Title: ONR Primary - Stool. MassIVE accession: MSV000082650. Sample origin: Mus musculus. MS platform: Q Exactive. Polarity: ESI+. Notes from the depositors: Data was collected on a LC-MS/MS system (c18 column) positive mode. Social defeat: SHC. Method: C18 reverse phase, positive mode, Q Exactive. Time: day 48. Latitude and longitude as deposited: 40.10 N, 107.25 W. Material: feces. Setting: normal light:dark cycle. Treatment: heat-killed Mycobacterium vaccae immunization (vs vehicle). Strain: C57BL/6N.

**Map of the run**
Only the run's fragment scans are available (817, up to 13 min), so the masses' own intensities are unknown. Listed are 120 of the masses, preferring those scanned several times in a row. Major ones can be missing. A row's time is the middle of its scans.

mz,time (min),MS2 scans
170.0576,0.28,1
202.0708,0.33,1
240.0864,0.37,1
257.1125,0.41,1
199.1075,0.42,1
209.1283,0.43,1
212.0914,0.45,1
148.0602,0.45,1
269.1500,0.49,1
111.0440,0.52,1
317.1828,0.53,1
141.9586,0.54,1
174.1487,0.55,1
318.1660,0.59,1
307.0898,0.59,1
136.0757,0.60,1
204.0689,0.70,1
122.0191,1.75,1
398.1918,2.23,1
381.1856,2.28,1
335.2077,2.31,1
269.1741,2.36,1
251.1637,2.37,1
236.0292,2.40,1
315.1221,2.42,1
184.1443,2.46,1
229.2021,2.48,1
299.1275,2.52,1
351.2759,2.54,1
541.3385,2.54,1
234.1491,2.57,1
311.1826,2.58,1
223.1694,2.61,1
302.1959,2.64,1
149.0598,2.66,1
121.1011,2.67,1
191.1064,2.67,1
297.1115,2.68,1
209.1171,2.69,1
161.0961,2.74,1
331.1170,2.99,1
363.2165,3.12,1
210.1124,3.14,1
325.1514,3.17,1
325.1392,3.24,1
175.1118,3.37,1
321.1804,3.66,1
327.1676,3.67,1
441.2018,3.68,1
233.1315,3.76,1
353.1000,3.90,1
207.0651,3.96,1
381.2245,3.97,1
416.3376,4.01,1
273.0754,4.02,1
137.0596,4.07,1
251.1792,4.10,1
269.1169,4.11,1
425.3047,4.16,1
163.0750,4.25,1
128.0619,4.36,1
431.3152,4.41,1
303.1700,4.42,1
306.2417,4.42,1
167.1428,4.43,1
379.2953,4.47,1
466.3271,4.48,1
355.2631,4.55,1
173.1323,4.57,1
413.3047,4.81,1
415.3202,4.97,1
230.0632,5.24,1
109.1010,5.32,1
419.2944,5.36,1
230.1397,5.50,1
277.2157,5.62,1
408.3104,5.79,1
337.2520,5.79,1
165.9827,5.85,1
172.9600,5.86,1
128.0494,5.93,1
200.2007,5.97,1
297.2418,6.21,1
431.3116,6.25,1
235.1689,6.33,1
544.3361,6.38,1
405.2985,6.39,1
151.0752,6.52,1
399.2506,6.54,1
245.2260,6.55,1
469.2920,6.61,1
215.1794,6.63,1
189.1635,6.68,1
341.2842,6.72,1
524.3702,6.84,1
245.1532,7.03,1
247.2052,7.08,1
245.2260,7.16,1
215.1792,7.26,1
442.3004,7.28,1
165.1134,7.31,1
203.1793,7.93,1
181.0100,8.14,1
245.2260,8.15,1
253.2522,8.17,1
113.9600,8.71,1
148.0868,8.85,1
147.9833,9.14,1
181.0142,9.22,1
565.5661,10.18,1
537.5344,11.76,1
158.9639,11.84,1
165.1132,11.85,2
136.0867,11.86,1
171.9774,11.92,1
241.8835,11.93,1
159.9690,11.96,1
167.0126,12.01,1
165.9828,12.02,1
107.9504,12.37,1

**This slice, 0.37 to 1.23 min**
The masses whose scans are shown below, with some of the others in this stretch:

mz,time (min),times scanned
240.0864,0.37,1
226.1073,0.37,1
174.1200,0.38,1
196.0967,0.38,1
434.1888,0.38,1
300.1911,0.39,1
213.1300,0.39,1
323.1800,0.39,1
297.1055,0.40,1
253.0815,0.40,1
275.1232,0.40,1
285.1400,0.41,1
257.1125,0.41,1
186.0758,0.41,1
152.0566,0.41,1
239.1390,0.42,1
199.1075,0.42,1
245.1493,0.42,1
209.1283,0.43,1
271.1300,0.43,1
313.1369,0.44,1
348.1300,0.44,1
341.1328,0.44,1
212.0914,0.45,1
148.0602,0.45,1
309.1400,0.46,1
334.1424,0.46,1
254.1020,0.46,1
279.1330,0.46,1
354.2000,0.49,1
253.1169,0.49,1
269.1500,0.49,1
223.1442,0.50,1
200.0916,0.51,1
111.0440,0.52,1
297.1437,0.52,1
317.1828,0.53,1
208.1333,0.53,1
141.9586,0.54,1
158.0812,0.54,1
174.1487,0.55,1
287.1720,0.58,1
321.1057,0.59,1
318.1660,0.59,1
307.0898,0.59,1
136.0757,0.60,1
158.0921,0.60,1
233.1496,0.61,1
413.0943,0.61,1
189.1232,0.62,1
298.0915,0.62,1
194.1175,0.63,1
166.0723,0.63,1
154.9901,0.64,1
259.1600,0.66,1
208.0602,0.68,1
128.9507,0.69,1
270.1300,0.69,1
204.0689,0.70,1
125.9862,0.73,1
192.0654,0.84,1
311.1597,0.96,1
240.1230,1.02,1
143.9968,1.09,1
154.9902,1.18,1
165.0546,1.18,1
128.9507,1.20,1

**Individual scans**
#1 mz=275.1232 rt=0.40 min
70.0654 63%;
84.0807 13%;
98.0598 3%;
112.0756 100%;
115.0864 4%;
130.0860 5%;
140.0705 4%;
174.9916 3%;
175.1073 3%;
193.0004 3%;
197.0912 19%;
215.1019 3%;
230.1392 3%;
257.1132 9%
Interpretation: Ion C11H19N2O6+, likely [M+H]+ of C11H18N2O6; structure open. Likely class: Carboxylic acids and derivatives.
Candidates for C11H18N2O6 [M+H]+, with the chance of each:
- CC(=O)NCCCC(NC(=O)CCC(=O)O)C(=O)O (in silico): 0.19
- CC(=O)NC(CCCNC(=O)CCC(=O)O)C(=O)O (in silico): 0.05
- not listed: 0.76
Peak assignments:
- 257.1132 C11H17N2O5+
- 197.0912 C9H13N2O3+
- 130.0860 C6H12NO2+
- 115.0864 C5H11N2O+
- 112.0756 C6H10NO+
- 84.0807 C5H10N+
- 70.0654 C4H8N+

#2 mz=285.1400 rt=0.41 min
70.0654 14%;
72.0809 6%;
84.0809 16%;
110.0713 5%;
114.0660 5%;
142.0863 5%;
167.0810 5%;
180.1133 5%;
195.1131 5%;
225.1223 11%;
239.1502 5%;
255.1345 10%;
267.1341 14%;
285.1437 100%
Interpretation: Low-mass fragments fit 84.0809 C5H10N+, 72.0809 C4H10N+, 70.0654 C4H8N+.

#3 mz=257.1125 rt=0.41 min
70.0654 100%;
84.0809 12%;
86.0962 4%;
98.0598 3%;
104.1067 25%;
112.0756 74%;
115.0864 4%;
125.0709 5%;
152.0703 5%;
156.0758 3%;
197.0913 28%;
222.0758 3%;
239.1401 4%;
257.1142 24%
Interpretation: Elutes with scan 1, and the two masses fit one molecule, C11H18N2O6, as [M+H]+ there and [M+H-H2O]+ here. That would make the ion C11H17N2O5+.
Peak assignments:
- 257.1142 precursor
- 197.0913 C9H13N2O3+
- 152.0703 C8H10NO2+
- 125.0709 C6H9N2O+
- 112.0756 C6H10NO+
- 104.1067 C5H14NO+
- 84.0809 C5H10N+
- 70.0654 C4H8N+

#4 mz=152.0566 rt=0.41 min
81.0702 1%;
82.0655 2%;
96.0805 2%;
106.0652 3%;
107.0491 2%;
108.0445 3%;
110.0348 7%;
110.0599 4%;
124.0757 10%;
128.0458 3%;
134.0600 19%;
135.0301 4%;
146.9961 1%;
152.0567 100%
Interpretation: Composition C5H6N5O+; not identified further.

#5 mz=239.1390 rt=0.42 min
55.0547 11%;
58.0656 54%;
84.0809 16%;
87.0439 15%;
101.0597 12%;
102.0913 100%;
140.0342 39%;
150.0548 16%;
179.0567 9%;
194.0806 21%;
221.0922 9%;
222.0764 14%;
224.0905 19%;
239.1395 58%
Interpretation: Ion C12H19N2O3+, likely [M+H]+ of C12H18N2O3; structure open. This scan alone may not settle the call.
Peak assignments:
- 239.1395 precursor
- 194.0806 C10H12NO3+
- 150.0548 C8H8NO2+
- 140.0342 C6H6NO3+
- 102.0913 C5H12NO+
- 101.0597 C5H9O2+
- 87.0439 C4H7O2+
- 84.0809 C5H10N+
- 58.0656 C3H8N+
- 55.0547 C4H7+

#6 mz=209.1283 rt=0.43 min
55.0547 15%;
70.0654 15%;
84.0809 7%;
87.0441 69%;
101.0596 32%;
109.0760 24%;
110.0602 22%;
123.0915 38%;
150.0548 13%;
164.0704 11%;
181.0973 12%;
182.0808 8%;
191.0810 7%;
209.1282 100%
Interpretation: Ion formula probably C11H17N2O2+.
Peak assignments:
- 209.1282 precursor
- 181.0973 C9H13N2O2+
- 164.0704 C9H10NO2+
- 150.0548 C8H8NO2+
- 123.0915 C7H11N2+
- 110.0602 C6H8NO+
- 109.0760 C6H9N2+
- 101.0596 C5H9O2+
- 87.0441 C4H7O2+
- 84.0809 C5H10N+
- 70.0654 C4H8N+
- 55.0547 C4H7+

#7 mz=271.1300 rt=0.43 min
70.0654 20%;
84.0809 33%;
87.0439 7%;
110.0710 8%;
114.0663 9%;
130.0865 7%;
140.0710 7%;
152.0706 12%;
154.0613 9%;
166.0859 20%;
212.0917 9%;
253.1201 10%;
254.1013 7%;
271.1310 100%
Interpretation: Mass differences fit H2O to 253.1201. Low-mass fragments fit 152.0706 C8H10NO2+, 140.0710 C7H10NO2+, 130.0865 C6H12NO2+, 110.0710 C5H8N3+, 87.0439 C4H7O2+, 84.0809 C5H10N+, 70.0654 C4H8N+.

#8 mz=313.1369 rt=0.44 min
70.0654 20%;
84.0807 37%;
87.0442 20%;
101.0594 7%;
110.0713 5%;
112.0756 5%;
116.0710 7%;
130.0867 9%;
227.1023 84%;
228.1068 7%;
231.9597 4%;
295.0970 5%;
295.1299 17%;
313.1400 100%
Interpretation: Low-mass fragments fit 130.0867 C6H12NO2+, 116.0710 C5H10NO2+, 112.0756 C6H10NO+, 110.0713 C5H8N3+, 101.0594 C5H9O2+, 87.0442 C4H7O2+, 84.0807 C5H10N+, 70.0654 C4H8N+.

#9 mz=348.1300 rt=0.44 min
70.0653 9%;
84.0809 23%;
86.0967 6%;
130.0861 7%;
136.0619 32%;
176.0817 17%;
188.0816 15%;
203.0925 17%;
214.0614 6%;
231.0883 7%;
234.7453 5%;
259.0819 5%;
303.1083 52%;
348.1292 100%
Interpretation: Mass differences fit CH3NO to 303.1083. Tentative formulas, best first: C15H18N5O5+, score 0.79. If right, neutral C15H17N5O5, [M+H]+. Under C15H18N5O5+: fragments: 303.1083 C14H15N4O4+, 259.0819 C12H11N4O3+, 231.0883 C11H11N4O2+, 214.0614 C11H8N3O2+, 203.0925 C10H11N4O+, 188.0816 C10H10N3O+, 176.0817 C9H10N3O+, 136.0619 C5H6N5+, 130.0861 C6H12NO2+, 86.0967 C5H12N+, 84.0809 C5H10N+, 70.0653 C4H8N+.

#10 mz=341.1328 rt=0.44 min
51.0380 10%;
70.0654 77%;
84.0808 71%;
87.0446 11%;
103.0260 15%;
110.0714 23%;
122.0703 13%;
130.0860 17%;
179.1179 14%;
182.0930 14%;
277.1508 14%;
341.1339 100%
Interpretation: Low-mass fragments fit 130.0860 C6H12NO2+, 110.0714 C5H8N3+, 87.0446 C4H7O2+, 84.0808 C5H10N+, 70.0654 C4H8N+.

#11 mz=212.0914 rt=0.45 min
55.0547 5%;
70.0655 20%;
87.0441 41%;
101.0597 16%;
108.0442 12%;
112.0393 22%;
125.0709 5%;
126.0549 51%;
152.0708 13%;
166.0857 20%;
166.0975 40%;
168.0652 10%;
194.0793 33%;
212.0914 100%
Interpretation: Ion C10H14NO4+, likely [M+H]+ of C10H13NO4; structure open.
Candidates for C10H13NO4 [M+H]+, with the chance of each:
- 4-[2-formyl-5-(hydroxymethyl)pyrrol-1-yl]butanoic acid, O=Cc1ccc(CO)n1CCCC(=O)O: 0.14
- not listed: 0.86
Peak assignments:
- 212.0914 precursor
- 168.0652 C8H10NO3+
- 166.0857 C9H12NO2+
- 152.0708 C8H10NO2+
- 126.0549 C6H8NO2+
- 112.0393 C5H6NO2+
- 108.0442 C6H6NO+
- 101.0597 C5H9O2+
- 87.0441 C4H7O2+
- 70.0655 C4H8N+
- 55.0547 C4H7+

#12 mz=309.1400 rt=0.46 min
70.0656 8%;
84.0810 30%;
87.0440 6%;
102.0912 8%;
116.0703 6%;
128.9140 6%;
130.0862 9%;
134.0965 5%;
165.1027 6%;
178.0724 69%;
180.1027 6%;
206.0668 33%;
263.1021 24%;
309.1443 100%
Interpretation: Low-mass fragments fit 165.1027 C9H13N2O+, 134.0965 C9H12N+, 130.0862 C6H12NO2+, 116.0703 C5H10NO2+, 102.0912 C5H12NO+, 87.0440 C4H7O2+, 84.0810 C5H10N+, 70.0656 C4H8N+.

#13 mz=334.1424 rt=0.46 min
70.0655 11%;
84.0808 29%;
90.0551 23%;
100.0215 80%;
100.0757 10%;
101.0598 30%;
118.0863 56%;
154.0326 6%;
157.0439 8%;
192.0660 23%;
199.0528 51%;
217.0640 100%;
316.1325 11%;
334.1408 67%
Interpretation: Mass differences fit H2O to 316.1325. Tentative formulas, best first: C13H24N3O5S+, score 0.80. If right, neutral C13H23N3O5S, [M+H]+. Under C13H24N3O5S+: fragments: 316.1325 C13H22N3O4S+, 217.0640 C8H13N2O3S+, 199.0528 C8H11N2O2S+, 192.0660 C10H10NO3+, 157.0439 C6H9N2OS+, 154.0326 C7H8NOS+, 118.0863 C5H12NO2+, 101.0598 C5H9O2+, 100.0757 C5H10NO+, 100.0215 C4H6NS+, 90.0551 C3H8NO2+, 84.0808 C5H10N+, 70.0655 C4H8N+.

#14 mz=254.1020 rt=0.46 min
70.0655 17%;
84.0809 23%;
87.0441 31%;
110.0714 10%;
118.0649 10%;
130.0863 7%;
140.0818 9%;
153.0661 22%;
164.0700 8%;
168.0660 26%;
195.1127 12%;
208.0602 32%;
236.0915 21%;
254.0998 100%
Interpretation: Mass differences fit H2O to 236.0915, C2H6O to 208.0602. Tentative formulas, best first: C12H16NO5+, score 0.92. If right, neutral C12H15NO5, [M+H]+. Under C12H16NO5+: assigned product ions: 236.0915 C12H14NO4+, 208.0602 C10H10NO4+, 168.0660 C8H10NO3+, 164.0700 C9H10NO2+, 130.0863 C6H12NO2+, 118.0649 C8H8N+, 87.0441 C4H7O2+, 84.0809 C5H10N+, 70.0655 C4H8N+.

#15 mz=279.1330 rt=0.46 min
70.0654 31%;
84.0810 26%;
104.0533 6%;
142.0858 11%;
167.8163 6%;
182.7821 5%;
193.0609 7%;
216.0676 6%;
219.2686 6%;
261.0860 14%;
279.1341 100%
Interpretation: Ion formula probably C14H19N2O4+. This scan alone may not settle the call.
Candidates for C14H18N2O4 [M+H]+, with the chance of each:
- tyrosyl-proline, NC(Cc1ccc(O)cc1)C(=O)N1CCCC1C(=O)O: 0.10
- not listed: 0.90
Peak assignments:
- 279.1341 precursor
- 193.0609 C9H9N2O3+
- 142.0858 C7H12NO2+
- 84.0810 C5H10N+
- 70.0654 C4H8N+

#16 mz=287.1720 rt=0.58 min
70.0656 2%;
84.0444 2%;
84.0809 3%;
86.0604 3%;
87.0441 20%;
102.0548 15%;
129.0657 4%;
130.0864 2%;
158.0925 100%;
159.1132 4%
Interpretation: Low-mass fragments fit 158.0925 C6H12N3O2+, 102.0548 C4H8NO2+, 87.0441 C4H7O2+.

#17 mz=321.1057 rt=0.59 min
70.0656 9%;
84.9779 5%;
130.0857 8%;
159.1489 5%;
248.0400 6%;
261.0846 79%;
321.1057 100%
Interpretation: Ion formula probably C13H18N2NaO6+. This scan alone may not settle the call.
Peak assignments:
- 321.1057 precursor
- 261.0846 C11H14N2NaO4+
- 130.0857 C6H12NO2+
- 70.0656 C4H8N+

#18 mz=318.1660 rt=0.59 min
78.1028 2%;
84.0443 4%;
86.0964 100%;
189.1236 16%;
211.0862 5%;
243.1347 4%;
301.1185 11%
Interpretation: Ion C13H24N3O6+, likely [M+H]+ of C13H23N3O6; structure open. Likely class: Carboxylic acids and derivatives.
Candidates for C13H23N3O6 [M+H]+, with the chance of each:
- gamma-Glu-Leu-Gly, CC(C)CC(NC(=O)CCC(N)C(=O)O)C(=O)NCC(=O)O: 0.15
- CCC(C)C(NC(=O)CCC(N)C(=O)O)C(=O)NCC(=O)O (in silico): 0.10
- not listed: 0.75
Peak assignments:
- 189.1236 C8H17N2O3+
- 86.0964 C5H12N+

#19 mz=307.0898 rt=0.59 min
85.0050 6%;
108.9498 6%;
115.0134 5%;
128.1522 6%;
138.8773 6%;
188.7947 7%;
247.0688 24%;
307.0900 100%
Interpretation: Ion formula probably C12H16N2NaO6+. This scan alone may not settle the call.
Peak assignments:
- 307.0900 precursor
- 247.0688 C10H12N2NaO4+
- 115.0134 C3H3N2O3+

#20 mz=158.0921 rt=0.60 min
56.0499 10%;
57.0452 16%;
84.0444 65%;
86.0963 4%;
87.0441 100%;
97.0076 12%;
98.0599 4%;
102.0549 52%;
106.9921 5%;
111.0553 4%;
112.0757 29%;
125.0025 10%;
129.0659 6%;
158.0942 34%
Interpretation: Composition C6H12N3O2+; not identified further.
Peak assignments:
- 158.0942 precursor
- 129.0659 C5H9N2O2+
- 102.0549 C4H8NO2+
- 87.0441 C4H7O2+
- 86.0963 C5H12N+
- 84.0444 C4H6NO+
- 57.0452 C2H5N2+
- 56.0499 C3H6N+

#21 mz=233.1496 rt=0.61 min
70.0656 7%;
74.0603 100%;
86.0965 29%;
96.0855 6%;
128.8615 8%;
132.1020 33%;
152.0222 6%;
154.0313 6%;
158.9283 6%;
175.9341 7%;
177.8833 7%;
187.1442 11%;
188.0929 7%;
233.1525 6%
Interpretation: Ion C10H21N2O4+, likely [M+H]+ of C10H20N2O4; structure open. Likely class: Carboxylic acids and derivatives.
Peak assignments:
- 187.1442 C9H19N2O2+
- 132.1020 C6H14NO2+
- 86.0965 C5H12N+
- 74.0603 C3H8NO+
- 70.0656 C4H8N+

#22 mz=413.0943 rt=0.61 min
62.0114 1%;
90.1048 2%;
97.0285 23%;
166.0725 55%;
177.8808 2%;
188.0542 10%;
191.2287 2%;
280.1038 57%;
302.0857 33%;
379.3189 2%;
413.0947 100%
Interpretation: Low-mass fragments fit 166.0725 C6H8N5O+, 97.0285 C5H5O2+.

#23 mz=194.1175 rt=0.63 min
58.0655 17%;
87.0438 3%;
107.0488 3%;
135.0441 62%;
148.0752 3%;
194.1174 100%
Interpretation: [M]+ of C11H16NO2; best candidate, uncertain: (4-carboxyphenyl)methyl-trimethylazanium, C[N+](C)(C)Cc1ccc(C(=O)O)cc1.
Candidates for C11H16NO2 [M]+, with the chance of each:
- (4-carboxyphenyl)methyl-trimethylazanium, C[N+](C)(C)Cc1ccc(C(=O)O)cc1: 0.58
- (3-carboxyphenyl)methyl-trimethylazanium, C[N+](C)(C)Cc1cccc(C(=O)O)c1: 0.06
- not listed: 0.36
Peak assignments:
- 194.1174 precursor
- 148.0752 C9H10NO+
- 135.0441 C8H7O2+
- 107.0488 C7H7O+
- 87.0438 C4H7O2+
- 58.0655 C3H8N+

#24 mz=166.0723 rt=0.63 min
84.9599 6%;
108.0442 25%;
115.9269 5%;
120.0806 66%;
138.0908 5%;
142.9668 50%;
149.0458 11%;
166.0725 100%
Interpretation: Ion formula probably C6H8N5O+.

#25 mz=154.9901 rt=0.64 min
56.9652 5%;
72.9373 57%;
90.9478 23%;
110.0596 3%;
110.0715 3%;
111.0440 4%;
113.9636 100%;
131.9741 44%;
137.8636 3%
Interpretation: Likely inorganic or metal-containing ion.

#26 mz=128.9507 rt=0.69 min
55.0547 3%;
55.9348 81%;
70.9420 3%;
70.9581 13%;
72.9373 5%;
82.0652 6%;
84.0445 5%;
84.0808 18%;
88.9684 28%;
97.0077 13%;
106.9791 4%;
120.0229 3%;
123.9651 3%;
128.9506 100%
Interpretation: Likely inorganic or metal-containing ion.

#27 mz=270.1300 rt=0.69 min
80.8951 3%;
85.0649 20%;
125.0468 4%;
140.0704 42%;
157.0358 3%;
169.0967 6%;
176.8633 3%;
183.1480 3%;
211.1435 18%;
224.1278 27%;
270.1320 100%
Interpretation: Low-mass fragments fit 85.0649 C5H9O+.

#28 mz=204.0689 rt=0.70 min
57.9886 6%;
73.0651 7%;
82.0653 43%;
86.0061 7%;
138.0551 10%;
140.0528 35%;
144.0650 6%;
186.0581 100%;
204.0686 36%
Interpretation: Ion C8H14NO3S+, likely [M+H]+ of C8H13NO3S; structure open. This scan alone may not settle the call.
Peak assignments:
- 204.0686 precursor
- 186.0581 C8H12NO2S+
- 144.0650 C6H10NO3+
- 140.0528 C7H10NS+
- 138.0551 C7H8NO2+
- 86.0061 C3H4NS+
- 82.0653 C5H8N+
- 73.0651 C4H9O+

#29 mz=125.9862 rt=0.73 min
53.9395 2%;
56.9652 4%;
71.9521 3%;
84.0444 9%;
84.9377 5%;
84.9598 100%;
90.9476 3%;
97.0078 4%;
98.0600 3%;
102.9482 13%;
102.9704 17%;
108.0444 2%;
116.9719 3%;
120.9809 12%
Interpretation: Likely calcium adduct ion: CaC3H4NO2+.

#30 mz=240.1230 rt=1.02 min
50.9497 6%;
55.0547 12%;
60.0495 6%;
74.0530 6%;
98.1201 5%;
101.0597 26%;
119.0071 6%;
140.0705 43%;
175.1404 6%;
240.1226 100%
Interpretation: Ion formula probably C12H18NO4+.
Peak assignments:
- 240.1226 precursor
- 140.0705 C7H10NO2+
- 101.0597 C5H9O2+
- 55.0547 C4H7+

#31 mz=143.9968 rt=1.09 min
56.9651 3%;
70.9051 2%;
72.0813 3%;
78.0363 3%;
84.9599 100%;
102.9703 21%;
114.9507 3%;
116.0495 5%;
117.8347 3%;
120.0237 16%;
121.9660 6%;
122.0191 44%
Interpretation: Likely inorganic or metal-containing ion. This scan alone may not settle the call.

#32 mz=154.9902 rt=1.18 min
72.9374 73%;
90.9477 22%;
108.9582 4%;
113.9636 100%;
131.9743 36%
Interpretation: Likely inorganic or metal-containing ion.

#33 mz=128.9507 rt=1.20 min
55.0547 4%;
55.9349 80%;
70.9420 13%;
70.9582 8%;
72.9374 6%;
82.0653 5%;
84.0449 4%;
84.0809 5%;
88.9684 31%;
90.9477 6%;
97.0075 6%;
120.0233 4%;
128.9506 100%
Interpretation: Likely inorganic or metal-containing ion.

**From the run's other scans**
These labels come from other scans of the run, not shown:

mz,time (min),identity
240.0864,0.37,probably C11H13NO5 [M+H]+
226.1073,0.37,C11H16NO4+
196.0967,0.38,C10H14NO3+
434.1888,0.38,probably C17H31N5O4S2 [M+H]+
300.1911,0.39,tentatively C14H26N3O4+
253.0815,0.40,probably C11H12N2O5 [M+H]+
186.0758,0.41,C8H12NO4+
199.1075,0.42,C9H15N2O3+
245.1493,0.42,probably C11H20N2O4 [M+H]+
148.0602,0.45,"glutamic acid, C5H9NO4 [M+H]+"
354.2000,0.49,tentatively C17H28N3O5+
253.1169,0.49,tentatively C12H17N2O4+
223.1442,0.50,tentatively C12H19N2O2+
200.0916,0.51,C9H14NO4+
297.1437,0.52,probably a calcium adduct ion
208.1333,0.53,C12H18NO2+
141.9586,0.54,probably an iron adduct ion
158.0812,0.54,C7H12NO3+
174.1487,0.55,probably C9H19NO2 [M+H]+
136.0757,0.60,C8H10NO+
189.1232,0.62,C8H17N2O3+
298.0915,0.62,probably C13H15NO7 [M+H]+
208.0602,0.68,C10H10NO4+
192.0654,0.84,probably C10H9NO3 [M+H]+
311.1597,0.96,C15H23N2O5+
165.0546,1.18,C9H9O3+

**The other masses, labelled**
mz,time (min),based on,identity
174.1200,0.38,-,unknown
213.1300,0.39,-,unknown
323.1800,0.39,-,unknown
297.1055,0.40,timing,probably [M+Na]+ of the molecule that gives 275.1232 (C11H18N2O6)
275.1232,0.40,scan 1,probably C11H18N2O6 [M+H]+
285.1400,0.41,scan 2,unknown
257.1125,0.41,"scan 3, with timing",probably [M+H-H2O]+ of the molecule that gives 275.1232 (C11H18N2O6)
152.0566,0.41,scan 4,probably C5H6N5O+
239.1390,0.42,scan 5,probably C12H18N2O3 [M+H]+
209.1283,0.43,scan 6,tentatively C11H17N2O2+
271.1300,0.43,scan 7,unknown
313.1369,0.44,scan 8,unknown
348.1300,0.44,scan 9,unknown
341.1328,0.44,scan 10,unknown
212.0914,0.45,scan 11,probably C10H13NO4 [M+H]+
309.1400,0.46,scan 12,unknown
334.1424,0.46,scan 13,unknown
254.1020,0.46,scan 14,unknown
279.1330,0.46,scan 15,tentatively C14H19N2O4+
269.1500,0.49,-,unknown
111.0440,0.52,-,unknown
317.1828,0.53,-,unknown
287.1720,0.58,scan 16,unknown
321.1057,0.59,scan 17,tentatively C13H18N2NaO6+
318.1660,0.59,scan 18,probably C13H23N3O6 [M+H]+
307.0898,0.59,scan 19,tentatively C12H16N2NaO6+
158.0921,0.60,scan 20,C6H12N3O2+
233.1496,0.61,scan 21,probably C10H20N2O4 [M+H]+
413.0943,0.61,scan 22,unknown
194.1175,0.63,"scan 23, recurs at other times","tentatively (4-carboxyphenyl)methyl-trimethylazanium, C11H16NO2 [M]+, usually a lab contaminant (perhaps background, or a peak's tail)"
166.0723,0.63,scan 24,tentatively C6H8N5O+
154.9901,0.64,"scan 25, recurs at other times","probably an inorganic or metal-containing ion (perhaps background, or a peak's tail)"
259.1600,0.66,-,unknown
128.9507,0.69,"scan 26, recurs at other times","probably an inorganic or metal-containing ion (perhaps background, or a peak's tail)"
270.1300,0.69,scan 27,unknown
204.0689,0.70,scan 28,probably C8H13NO3S [M+H]+
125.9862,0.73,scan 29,probably a calcium adduct ion
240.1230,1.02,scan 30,tentatively C12H18NO4+
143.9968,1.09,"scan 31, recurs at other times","probably an inorganic or metal-containing ion (perhaps background, or a peak's tail)"
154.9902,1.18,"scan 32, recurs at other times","probably an inorganic or metal-containing ion (perhaps background, or a peak's tail)"
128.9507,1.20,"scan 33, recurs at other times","probably an inorganic or metal-containing ion (perhaps background, or a peak's tail)"

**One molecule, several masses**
- At 0.40 min, 3 masses probably come from one molecule, C11H18N2O6: 275.1232 [M+H]+, 297.1055 [M+Na]+ and 257.1125 [M+H-H2O]+.